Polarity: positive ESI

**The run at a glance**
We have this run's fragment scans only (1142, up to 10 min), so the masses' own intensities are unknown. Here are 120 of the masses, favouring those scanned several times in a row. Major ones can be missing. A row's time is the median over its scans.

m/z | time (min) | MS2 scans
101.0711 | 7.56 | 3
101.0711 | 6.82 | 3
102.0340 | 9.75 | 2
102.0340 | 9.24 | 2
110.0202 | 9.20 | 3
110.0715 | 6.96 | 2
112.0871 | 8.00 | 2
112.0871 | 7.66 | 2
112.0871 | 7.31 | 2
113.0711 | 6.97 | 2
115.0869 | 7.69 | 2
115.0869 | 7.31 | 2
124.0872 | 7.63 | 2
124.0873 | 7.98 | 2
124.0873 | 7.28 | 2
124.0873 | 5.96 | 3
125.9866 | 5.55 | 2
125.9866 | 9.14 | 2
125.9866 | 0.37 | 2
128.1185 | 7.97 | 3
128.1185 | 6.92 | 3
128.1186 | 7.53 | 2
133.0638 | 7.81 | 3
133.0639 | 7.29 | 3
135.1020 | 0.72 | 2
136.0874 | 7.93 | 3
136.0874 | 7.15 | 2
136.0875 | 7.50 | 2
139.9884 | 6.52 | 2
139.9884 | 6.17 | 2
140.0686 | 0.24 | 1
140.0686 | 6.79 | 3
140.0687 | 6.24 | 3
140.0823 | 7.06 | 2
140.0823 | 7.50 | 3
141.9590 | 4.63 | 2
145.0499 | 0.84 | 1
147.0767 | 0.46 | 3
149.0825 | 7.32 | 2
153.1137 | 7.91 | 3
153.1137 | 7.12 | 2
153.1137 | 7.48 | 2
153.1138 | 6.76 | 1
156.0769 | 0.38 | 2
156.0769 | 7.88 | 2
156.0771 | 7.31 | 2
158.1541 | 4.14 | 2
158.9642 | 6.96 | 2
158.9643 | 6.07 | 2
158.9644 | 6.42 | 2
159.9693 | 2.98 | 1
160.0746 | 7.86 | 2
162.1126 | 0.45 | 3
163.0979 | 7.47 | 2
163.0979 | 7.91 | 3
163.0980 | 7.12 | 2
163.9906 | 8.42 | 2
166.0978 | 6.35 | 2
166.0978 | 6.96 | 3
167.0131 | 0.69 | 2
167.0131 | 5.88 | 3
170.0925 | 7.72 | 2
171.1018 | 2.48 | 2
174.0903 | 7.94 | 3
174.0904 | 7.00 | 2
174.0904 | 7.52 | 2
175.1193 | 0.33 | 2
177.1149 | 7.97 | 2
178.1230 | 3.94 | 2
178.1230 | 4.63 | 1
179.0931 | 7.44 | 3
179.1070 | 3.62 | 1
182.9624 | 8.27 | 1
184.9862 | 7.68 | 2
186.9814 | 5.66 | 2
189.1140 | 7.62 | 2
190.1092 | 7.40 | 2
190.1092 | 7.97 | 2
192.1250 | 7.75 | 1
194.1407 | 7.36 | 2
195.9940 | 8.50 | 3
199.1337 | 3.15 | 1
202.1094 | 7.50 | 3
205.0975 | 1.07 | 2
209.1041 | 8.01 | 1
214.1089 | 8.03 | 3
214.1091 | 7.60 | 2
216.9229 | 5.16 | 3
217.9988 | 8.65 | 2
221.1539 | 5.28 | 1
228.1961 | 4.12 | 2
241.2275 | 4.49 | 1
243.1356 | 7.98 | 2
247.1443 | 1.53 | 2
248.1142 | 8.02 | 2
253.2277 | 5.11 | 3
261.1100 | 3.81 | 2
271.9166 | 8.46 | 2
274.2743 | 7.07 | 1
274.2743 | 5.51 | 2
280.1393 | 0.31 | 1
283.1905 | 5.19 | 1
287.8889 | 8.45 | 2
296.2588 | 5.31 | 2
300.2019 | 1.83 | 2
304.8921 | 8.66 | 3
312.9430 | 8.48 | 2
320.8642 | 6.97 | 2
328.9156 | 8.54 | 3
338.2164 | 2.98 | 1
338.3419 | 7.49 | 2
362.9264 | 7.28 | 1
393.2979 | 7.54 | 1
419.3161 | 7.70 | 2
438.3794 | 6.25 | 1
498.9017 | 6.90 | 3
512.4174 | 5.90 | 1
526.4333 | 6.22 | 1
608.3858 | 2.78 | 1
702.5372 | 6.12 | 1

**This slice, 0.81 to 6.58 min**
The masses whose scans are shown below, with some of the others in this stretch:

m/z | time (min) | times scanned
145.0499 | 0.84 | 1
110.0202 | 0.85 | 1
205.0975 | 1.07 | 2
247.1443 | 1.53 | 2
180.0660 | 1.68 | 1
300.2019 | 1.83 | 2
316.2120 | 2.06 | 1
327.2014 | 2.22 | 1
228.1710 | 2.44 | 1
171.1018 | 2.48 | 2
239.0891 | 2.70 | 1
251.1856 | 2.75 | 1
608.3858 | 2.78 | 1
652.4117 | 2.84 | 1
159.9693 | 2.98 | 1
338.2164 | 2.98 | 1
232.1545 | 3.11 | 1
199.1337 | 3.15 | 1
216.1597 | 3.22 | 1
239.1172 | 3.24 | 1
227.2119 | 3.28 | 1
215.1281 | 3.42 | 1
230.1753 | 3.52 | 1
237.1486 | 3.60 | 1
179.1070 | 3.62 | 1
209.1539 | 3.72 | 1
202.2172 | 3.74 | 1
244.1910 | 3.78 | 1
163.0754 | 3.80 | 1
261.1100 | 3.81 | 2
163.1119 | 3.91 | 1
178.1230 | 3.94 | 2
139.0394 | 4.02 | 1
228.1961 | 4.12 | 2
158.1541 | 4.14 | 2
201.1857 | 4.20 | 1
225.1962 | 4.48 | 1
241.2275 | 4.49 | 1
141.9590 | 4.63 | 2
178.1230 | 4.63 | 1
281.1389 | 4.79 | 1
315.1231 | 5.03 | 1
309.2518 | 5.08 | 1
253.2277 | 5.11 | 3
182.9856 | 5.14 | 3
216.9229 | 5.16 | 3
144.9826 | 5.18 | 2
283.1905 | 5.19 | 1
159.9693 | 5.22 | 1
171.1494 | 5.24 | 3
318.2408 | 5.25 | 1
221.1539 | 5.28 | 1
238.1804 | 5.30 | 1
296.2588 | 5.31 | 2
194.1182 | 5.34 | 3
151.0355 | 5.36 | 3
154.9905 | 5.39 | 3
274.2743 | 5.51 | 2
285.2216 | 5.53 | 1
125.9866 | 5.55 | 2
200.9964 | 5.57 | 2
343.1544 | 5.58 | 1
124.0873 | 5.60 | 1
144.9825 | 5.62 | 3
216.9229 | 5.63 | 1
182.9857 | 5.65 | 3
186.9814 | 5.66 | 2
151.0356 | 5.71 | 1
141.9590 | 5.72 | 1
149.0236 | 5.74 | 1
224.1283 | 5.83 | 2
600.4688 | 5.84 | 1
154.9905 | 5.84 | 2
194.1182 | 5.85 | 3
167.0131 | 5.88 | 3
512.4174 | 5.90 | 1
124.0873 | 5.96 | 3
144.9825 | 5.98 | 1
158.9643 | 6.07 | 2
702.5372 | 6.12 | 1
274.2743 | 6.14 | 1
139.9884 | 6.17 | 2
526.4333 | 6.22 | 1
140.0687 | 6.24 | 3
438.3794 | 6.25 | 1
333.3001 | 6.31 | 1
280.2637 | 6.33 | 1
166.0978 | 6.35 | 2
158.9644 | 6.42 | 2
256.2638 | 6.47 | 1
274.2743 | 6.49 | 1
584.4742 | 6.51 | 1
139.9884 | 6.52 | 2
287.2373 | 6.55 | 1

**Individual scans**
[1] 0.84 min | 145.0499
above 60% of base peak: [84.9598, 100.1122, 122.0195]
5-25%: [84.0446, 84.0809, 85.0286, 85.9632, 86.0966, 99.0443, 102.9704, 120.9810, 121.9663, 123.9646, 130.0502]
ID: Neutral losses: CH2O2 to 99.0443, C2H4O2 to 85.0286. Fragments with one fitting formula: 99.0443 C5H7O2+, 85.0286 C4H5O2+, 84.0446 C4H6NO+. Formula: undetermined. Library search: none.

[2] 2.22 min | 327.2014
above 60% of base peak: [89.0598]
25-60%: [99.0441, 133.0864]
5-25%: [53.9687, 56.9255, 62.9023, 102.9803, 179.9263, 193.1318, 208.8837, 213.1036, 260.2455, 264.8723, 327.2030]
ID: [M+H]+ of C14H30O8: heptaethylene glycol, OCCOCCOCCOCCOCCOCCOCCO. Class: Organooxygen compounds. A better scan would help confirm this.
Structure candidates for C14H30O8 [M+H]+, most likely first:
heptaethylene glycol, OCCOCCOCCOCCOCCOCCOCCO 92%
not listed 8%
Peaks:
89.0598 C4H9O2+ (*CCOCCO)
99.0441 C5H7O2+
133.0864 C6H13O3+ (*CCOCCOCCO)
327.2030 C14H31O8+ (precursor)

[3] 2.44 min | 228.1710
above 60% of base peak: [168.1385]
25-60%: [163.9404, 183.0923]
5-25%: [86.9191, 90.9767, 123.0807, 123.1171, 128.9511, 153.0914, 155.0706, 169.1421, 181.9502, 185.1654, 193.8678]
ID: Best ion formula, uncertain: C11H22N3O2+. Another ion of the same compound would help confirm this.
Peaks:
123.0807 C8H11O+ loss of C3H11N3O
123.1171 C9H15+ loss of C2H7N3O2
153.0914 C9H13O2+ loss of C2H9N3
168.1385 C10H18NO+ loss of CH4N2O
185.1654 C10H21N2O+ loss of HNCO

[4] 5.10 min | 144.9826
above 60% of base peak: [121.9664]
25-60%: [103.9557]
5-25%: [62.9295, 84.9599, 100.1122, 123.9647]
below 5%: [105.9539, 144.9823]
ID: Likely inorganic or metal-containing ion.

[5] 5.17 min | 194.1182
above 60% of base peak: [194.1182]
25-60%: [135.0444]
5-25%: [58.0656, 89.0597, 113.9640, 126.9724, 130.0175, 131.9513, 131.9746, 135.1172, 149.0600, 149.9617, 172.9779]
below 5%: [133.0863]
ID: C11H16NO2+; most likely C11H15NO2 as [M+H]+. No structure assigned. A better scan would help confirm this.
Peaks:
58.0656 C3H8N+ loss of C8H8O2
135.0444 C8H7O2+ loss of C3H9N
135.1172 C10H15+ loss of CHNO2
149.0600 C9H9O2+ loss of C2H7N
194.1182 C11H16NO2+ (precursor)

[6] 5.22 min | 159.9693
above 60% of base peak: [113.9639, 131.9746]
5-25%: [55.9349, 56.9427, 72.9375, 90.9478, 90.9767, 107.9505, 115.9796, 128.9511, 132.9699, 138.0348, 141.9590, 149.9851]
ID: Likely inorganic or metal-containing ion.

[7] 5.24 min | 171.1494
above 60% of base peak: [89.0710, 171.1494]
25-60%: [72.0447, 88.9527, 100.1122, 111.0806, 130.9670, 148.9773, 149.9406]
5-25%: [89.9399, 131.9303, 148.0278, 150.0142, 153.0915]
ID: C9H19N2O+; most likely C9H18N2O as [M+H]+. No structure assigned.

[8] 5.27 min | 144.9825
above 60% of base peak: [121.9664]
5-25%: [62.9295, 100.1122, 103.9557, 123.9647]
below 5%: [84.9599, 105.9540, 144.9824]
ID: Likely inorganic or metal-containing ion.

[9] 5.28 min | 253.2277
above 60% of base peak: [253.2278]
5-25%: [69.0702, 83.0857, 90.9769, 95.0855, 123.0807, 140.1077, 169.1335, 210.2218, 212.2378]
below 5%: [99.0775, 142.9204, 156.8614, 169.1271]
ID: Best ion formula, uncertain: C15H29N2O+.
Structure candidates for C15H28N2O [M+H]+, most likely first:
bis(4-ethylpiperidin-1-yl)methanone, CCC1CCN(C(=O)N2CCC(CC)CC2)CC1 13%
bis(3-ethylpiperidin-1-yl)methanone, CCC1CCCN(C(=O)N2CCCC(CC)C2)C1 7%
1-[(Z)-hept-4-enyl]-N,3-dimethylpiperidine-3-carboxamide, CCC=CCCCN1CCCC(C)(C(=O)NC)C1 4%
CC1(C)C(NC(=O)C2CCC(CN)CC2)C1(C)C 4%
not listed 72%
Peaks:
69.0702 C5H9+ loss of C10H20N2O
83.0857 C6H11+ loss of C9H18N2O
95.0855 C7H11+ loss of C8H18N2O
123.0807 C8H11O+ loss of C7H18N2
140.1077 C8H14NO+ loss of C7H15N
169.1335 C9H17N2O+ loss of C6H12
210.2218 C14H28N+ loss of HNCO
253.2278 C15H29N2O+ (precursor)

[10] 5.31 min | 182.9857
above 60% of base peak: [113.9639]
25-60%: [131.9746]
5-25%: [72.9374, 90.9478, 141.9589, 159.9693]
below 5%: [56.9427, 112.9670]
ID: Likely inorganic or metal-containing ion.

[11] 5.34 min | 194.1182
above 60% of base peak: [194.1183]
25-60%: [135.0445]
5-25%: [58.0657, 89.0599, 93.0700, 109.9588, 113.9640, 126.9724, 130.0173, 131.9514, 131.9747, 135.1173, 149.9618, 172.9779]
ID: C11H16NO2+; most likely C11H15NO2 as [M+H]+. No structure assigned. A better scan would help confirm this.
Peaks:
58.0657 C3H8N+ loss of C8H8O2
93.0700 C7H9+ loss of C4H7NO2
135.0445 C8H7O2+ loss of C3H9N
135.1173 C10H15+ loss of CHNO2
194.1183 C11H16NO2+ (precursor)

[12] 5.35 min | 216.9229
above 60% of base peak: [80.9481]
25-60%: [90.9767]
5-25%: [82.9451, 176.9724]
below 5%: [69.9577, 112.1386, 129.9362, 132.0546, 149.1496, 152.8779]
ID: Reads as salt cluster ion (C2O2ClF3Na3+).

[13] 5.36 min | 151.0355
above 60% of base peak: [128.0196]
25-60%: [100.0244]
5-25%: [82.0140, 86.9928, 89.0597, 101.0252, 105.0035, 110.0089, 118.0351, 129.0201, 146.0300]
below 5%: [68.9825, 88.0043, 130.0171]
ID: Reads as magnesium adduct ion (MgC5H7N2O2+).

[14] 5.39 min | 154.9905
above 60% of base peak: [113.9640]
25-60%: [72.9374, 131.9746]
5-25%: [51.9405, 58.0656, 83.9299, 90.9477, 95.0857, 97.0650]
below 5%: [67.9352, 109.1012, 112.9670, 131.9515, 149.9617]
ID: Likely inorganic or metal-containing ion.

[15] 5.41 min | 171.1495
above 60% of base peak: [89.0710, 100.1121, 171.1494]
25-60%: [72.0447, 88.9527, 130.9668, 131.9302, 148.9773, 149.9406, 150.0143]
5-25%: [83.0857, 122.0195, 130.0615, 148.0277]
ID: C9H19N2O+; most likely C9H18N2O as [M+H]+. No structure assigned.

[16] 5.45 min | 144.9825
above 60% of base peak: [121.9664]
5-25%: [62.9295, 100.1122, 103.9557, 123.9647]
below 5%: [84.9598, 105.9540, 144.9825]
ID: Likely inorganic or metal-containing ion.

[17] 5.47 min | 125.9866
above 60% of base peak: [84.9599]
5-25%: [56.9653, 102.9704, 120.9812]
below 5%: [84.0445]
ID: Reads as calcium adduct ion (CaC3H4NO2+).

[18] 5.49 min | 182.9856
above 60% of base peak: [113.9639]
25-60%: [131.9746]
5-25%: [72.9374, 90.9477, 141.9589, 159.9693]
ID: Likely inorganic or metal-containing ion.

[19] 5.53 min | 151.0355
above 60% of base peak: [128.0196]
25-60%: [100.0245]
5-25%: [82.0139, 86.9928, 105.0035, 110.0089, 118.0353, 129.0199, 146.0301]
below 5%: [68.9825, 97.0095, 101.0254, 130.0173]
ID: Reads as magnesium adduct ion (MgC5H7N2O2+).

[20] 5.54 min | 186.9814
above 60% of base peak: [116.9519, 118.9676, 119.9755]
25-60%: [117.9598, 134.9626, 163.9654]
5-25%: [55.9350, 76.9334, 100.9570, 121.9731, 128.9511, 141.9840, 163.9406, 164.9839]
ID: Likely inorganic or metal-containing ion.

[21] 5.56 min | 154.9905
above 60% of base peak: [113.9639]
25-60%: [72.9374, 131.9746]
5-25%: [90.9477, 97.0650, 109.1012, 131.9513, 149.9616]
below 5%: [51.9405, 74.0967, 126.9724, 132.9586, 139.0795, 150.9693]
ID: Likely inorganic or metal-containing ion.

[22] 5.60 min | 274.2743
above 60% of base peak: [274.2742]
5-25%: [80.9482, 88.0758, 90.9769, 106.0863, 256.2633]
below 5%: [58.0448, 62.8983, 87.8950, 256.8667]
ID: The ion is C16H36NO2+.

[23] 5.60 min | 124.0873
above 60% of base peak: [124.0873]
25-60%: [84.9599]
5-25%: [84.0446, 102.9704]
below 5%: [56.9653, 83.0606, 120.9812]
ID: Best ion formula, uncertain: C6H10N3+. This spectrum alone may not be enough to confirm it.

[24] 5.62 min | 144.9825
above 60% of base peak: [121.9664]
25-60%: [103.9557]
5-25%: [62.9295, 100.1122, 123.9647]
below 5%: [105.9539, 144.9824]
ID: Likely inorganic or metal-containing ion.

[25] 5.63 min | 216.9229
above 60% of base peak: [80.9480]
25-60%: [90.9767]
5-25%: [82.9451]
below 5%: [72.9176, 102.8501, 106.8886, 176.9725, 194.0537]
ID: Reads as salt cluster ion (C2O2ClF3Na3+).

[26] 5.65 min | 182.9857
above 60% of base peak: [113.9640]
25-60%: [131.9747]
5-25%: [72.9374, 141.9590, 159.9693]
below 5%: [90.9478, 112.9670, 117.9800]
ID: Likely inorganic or metal-containing ion.

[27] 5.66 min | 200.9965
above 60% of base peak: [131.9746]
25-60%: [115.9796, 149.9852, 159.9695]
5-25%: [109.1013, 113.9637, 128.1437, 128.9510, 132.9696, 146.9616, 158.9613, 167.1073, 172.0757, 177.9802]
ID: Likely inorganic or metal-containing ion.

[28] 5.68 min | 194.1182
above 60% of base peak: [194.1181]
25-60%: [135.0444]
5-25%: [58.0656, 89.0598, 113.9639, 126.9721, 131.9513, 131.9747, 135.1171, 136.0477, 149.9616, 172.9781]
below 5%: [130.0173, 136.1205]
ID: The ion is C11H16NO2+. A better scan would help confirm this.
Structure candidates, most likely first:
(3-carboxyphenyl)methyl-trimethylazanium, C[N+](C)(C)Cc1cccc(C(=O)O)c1 as [M]+ 20%
(4-carboxyphenyl)methyl-trimethylazanium, C[N+](C)(C)Cc1ccc(C(=O)O)cc1 as [M]+ 15%
1,3-Benzodioxolylbutanamine, CCC(N)Cc1ccc2c(c1)OCO2 as [M+H]+ 10%
not listed 55%
Peaks:
58.0656 C3H8N+ loss of C8H8O2
135.0444 C8H7O2+ loss of C3H9N
135.1171 C10H15+ loss of CHNO2
194.1181 C11H16NO2+ (precursor)

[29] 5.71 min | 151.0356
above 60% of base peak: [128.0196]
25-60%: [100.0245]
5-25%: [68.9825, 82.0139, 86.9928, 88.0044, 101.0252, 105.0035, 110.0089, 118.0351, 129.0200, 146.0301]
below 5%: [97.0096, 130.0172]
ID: Reads as magnesium adduct ion (MgC5H7N2O2+).

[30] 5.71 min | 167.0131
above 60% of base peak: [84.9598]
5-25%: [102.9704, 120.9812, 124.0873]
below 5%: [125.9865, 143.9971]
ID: Likely inorganic or metal-containing ion.

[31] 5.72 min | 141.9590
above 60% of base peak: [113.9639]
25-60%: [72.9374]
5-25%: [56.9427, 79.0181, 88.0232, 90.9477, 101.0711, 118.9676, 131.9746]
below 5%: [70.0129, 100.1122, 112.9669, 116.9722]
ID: Likely inorganic or metal-containing ion.

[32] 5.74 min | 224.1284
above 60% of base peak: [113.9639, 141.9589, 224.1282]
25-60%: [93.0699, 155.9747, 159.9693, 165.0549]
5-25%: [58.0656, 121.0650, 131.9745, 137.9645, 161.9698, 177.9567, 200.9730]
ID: The ion is C12H18NO3+. A better scan would help confirm this. Much of the strong signal is not assigned to this ion.

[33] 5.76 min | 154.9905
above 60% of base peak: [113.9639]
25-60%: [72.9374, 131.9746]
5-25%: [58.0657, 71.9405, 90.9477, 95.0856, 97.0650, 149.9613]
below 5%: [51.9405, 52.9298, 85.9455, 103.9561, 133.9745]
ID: Likely inorganic or metal-containing ion.

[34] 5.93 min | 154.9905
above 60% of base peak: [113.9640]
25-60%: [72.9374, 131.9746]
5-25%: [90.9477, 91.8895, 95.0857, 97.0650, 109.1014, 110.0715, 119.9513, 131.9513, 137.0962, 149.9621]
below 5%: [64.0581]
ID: Likely inorganic or metal-containing ion.

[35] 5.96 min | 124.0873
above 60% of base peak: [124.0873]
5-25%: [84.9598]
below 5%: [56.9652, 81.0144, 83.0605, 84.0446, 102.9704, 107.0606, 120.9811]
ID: Best ion formula, uncertain: C6H10N3+. This spectrum alone may not be enough to confirm it.

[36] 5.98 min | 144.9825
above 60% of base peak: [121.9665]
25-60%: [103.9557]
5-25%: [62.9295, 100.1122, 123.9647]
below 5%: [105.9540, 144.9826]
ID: Likely inorganic or metal-containing ion.

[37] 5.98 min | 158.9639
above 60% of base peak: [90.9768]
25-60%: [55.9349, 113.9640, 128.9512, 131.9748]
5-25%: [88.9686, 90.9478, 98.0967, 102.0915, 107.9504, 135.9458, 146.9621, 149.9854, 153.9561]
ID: Likely salt cluster ion.

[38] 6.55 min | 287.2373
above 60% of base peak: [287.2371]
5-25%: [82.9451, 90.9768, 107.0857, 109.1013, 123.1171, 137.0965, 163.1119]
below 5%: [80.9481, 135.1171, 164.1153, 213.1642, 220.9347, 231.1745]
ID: The ion is C20H31O+. A better scan would help confirm this.
Structure candidates for C20H30O [M+H]+, most likely first:
COC1=CCC2=C(CCC3C2CCC2(C)C(C)CCC32)C1 6%
COC1=CCC2=C(CCC3C2CCC2(C)CC(C)CC32)C1 4%
not listed 90%
Peaks:
107.0857 C8H11+ loss of C12H20O
109.1013 C8H13+ loss of C12H18O
123.1171 C9H15+ loss of C11H16O
135.1171 C10H15+ loss of C10H16O
137.0965 C9H13O+ loss of C11H18
163.1119 C11H15O+ loss of C9H16
213.1642 C16H21+ loss of C4H10O
231.1745 C16H23O+ loss of C4H8
287.2371 C20H31O+ (precursor)

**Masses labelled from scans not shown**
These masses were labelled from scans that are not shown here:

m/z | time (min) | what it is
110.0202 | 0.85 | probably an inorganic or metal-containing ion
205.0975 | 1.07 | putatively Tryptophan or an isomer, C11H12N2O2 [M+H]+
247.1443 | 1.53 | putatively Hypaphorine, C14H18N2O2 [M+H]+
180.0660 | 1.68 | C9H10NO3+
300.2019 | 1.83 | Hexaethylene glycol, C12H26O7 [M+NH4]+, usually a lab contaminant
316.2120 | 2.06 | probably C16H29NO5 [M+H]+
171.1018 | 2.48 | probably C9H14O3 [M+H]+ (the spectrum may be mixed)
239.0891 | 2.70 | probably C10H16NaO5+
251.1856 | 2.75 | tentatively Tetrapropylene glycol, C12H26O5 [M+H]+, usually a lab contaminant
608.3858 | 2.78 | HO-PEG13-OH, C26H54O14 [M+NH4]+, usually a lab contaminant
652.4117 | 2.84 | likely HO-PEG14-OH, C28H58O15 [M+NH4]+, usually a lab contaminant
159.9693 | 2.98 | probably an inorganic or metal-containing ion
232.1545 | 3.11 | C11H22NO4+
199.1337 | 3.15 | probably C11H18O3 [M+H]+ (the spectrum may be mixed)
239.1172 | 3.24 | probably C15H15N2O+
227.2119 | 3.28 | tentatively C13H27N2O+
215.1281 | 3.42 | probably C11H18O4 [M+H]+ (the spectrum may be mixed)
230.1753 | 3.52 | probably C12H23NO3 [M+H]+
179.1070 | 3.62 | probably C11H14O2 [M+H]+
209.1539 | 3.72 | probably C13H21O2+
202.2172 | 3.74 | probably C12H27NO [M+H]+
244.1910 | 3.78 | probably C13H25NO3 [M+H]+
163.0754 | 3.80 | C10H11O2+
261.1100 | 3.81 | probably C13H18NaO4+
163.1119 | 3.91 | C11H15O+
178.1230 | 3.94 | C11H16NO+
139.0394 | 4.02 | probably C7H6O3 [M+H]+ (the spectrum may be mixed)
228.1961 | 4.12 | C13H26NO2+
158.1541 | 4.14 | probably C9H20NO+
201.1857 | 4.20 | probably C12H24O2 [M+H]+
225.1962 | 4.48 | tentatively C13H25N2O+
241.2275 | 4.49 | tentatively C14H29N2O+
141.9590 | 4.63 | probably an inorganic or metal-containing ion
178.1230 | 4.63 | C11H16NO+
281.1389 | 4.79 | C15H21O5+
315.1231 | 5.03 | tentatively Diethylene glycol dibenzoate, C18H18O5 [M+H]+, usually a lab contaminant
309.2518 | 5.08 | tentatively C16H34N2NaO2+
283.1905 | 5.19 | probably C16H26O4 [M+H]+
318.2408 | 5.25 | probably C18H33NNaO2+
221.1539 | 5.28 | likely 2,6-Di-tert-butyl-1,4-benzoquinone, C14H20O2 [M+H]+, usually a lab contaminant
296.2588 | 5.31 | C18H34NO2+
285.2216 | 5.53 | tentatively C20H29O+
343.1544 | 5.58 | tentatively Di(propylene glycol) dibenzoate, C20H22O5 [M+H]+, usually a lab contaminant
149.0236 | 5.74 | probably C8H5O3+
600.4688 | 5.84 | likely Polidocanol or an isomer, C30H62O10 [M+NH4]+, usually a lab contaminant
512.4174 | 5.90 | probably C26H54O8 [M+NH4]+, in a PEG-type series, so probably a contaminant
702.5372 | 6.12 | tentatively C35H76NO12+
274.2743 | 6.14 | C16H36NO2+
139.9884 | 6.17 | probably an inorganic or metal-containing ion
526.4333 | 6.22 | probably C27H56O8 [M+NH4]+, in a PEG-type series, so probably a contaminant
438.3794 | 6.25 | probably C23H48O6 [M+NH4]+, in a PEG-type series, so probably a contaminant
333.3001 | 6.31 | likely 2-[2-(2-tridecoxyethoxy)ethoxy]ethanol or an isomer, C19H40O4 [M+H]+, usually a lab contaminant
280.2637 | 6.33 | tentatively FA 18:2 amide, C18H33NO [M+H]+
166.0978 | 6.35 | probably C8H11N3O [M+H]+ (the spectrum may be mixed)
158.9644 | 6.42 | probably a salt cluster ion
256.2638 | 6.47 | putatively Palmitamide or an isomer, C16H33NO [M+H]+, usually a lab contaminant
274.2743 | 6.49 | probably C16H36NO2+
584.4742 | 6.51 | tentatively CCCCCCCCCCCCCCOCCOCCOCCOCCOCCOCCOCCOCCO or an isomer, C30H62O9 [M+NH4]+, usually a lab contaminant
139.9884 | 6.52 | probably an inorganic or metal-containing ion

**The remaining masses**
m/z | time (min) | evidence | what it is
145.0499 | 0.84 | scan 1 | not assigned
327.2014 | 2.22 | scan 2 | likely heptaethylene glycol, C14H30O8 [M+H]+, usually a lab contaminant
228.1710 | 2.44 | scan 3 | tentatively C11H22N3O2+
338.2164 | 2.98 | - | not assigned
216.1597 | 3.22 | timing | probably [M+NH4]+ of the molecule that gives 199.1337 (C11H18O3)
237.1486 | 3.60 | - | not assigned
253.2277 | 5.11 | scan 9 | tentatively C15H29N2O+
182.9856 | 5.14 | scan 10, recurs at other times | probably an inorganic or metal-containing ion (perhaps background, or a peak's tail)
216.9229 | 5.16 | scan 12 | probably a salt cluster ion
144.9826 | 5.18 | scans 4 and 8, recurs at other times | probably an inorganic or metal-containing ion (perhaps background, or a peak's tail)
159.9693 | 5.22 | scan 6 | probably an inorganic or metal-containing ion
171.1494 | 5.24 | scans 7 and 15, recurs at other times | probably C9H18N2O [M+H]+ (perhaps background, or a peak's tail)
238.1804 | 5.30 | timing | probably [M+NH4]+ of the molecule that gives 221.1539 (likely 2,6-Di-tert-butyl-1,4-benzoquinone), usually a lab contaminant
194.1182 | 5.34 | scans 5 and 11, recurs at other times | probably C11H15NO2 [M+H]+ (perhaps background, or a peak's tail)
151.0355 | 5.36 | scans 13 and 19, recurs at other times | probably a magnesium adduct ion (perhaps background, or a peak's tail)
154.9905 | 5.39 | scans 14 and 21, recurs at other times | probably an inorganic or metal-containing ion (perhaps background, or a peak's tail)
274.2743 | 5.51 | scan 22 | probably C16H36NO2+
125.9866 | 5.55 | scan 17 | probably a calcium adduct ion
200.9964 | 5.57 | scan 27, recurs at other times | probably an inorganic or metal-containing ion (perhaps background, or a peak's tail)
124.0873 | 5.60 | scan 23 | tentatively C6H10N3+
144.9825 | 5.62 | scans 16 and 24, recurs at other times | probably an inorganic or metal-containing ion (perhaps background, or a peak's tail)
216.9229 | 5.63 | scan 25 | probably a salt cluster ion
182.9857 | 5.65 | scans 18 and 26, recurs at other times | probably an inorganic or metal-containing ion (perhaps background, or a peak's tail)
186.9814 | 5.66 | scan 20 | probably an inorganic or metal-containing ion
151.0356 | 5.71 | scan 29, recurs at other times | probably a magnesium adduct ion (perhaps background, or a peak's tail)
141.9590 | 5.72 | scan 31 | probably an inorganic or metal-containing ion
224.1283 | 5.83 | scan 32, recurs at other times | probably C12H18NO3+ (the spectrum may be mixed) (perhaps background, or a peak's tail)
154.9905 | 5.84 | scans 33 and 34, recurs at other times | probably an inorganic or metal-containing ion (perhaps background, or a peak's tail)
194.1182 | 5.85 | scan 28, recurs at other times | probably C11H16NO2+ (perhaps background, or a peak's tail)
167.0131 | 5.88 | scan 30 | probably an inorganic or metal-containing ion
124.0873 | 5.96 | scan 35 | tentatively C6H10N3+
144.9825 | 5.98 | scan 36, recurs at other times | probably an inorganic or metal-containing ion (perhaps background, or a peak's tail)
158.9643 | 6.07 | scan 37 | probably a salt cluster ion
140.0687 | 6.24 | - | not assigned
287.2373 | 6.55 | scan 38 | probably C20H31O+

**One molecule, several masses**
- At 3.15 min, 2 masses probably come from one molecule, C11H18O3: 199.1337 [M+H]+ and 216.1597 [M+NH4]+.
- At 5.28 min, 2 masses probably come from one molecule, likely 2,6-Di-tert-butyl-1,4-benzoquinone (C14H20O2), usually a lab contaminant: 221.1539 [M+H]+ and 238.1804 [M+NH4]+.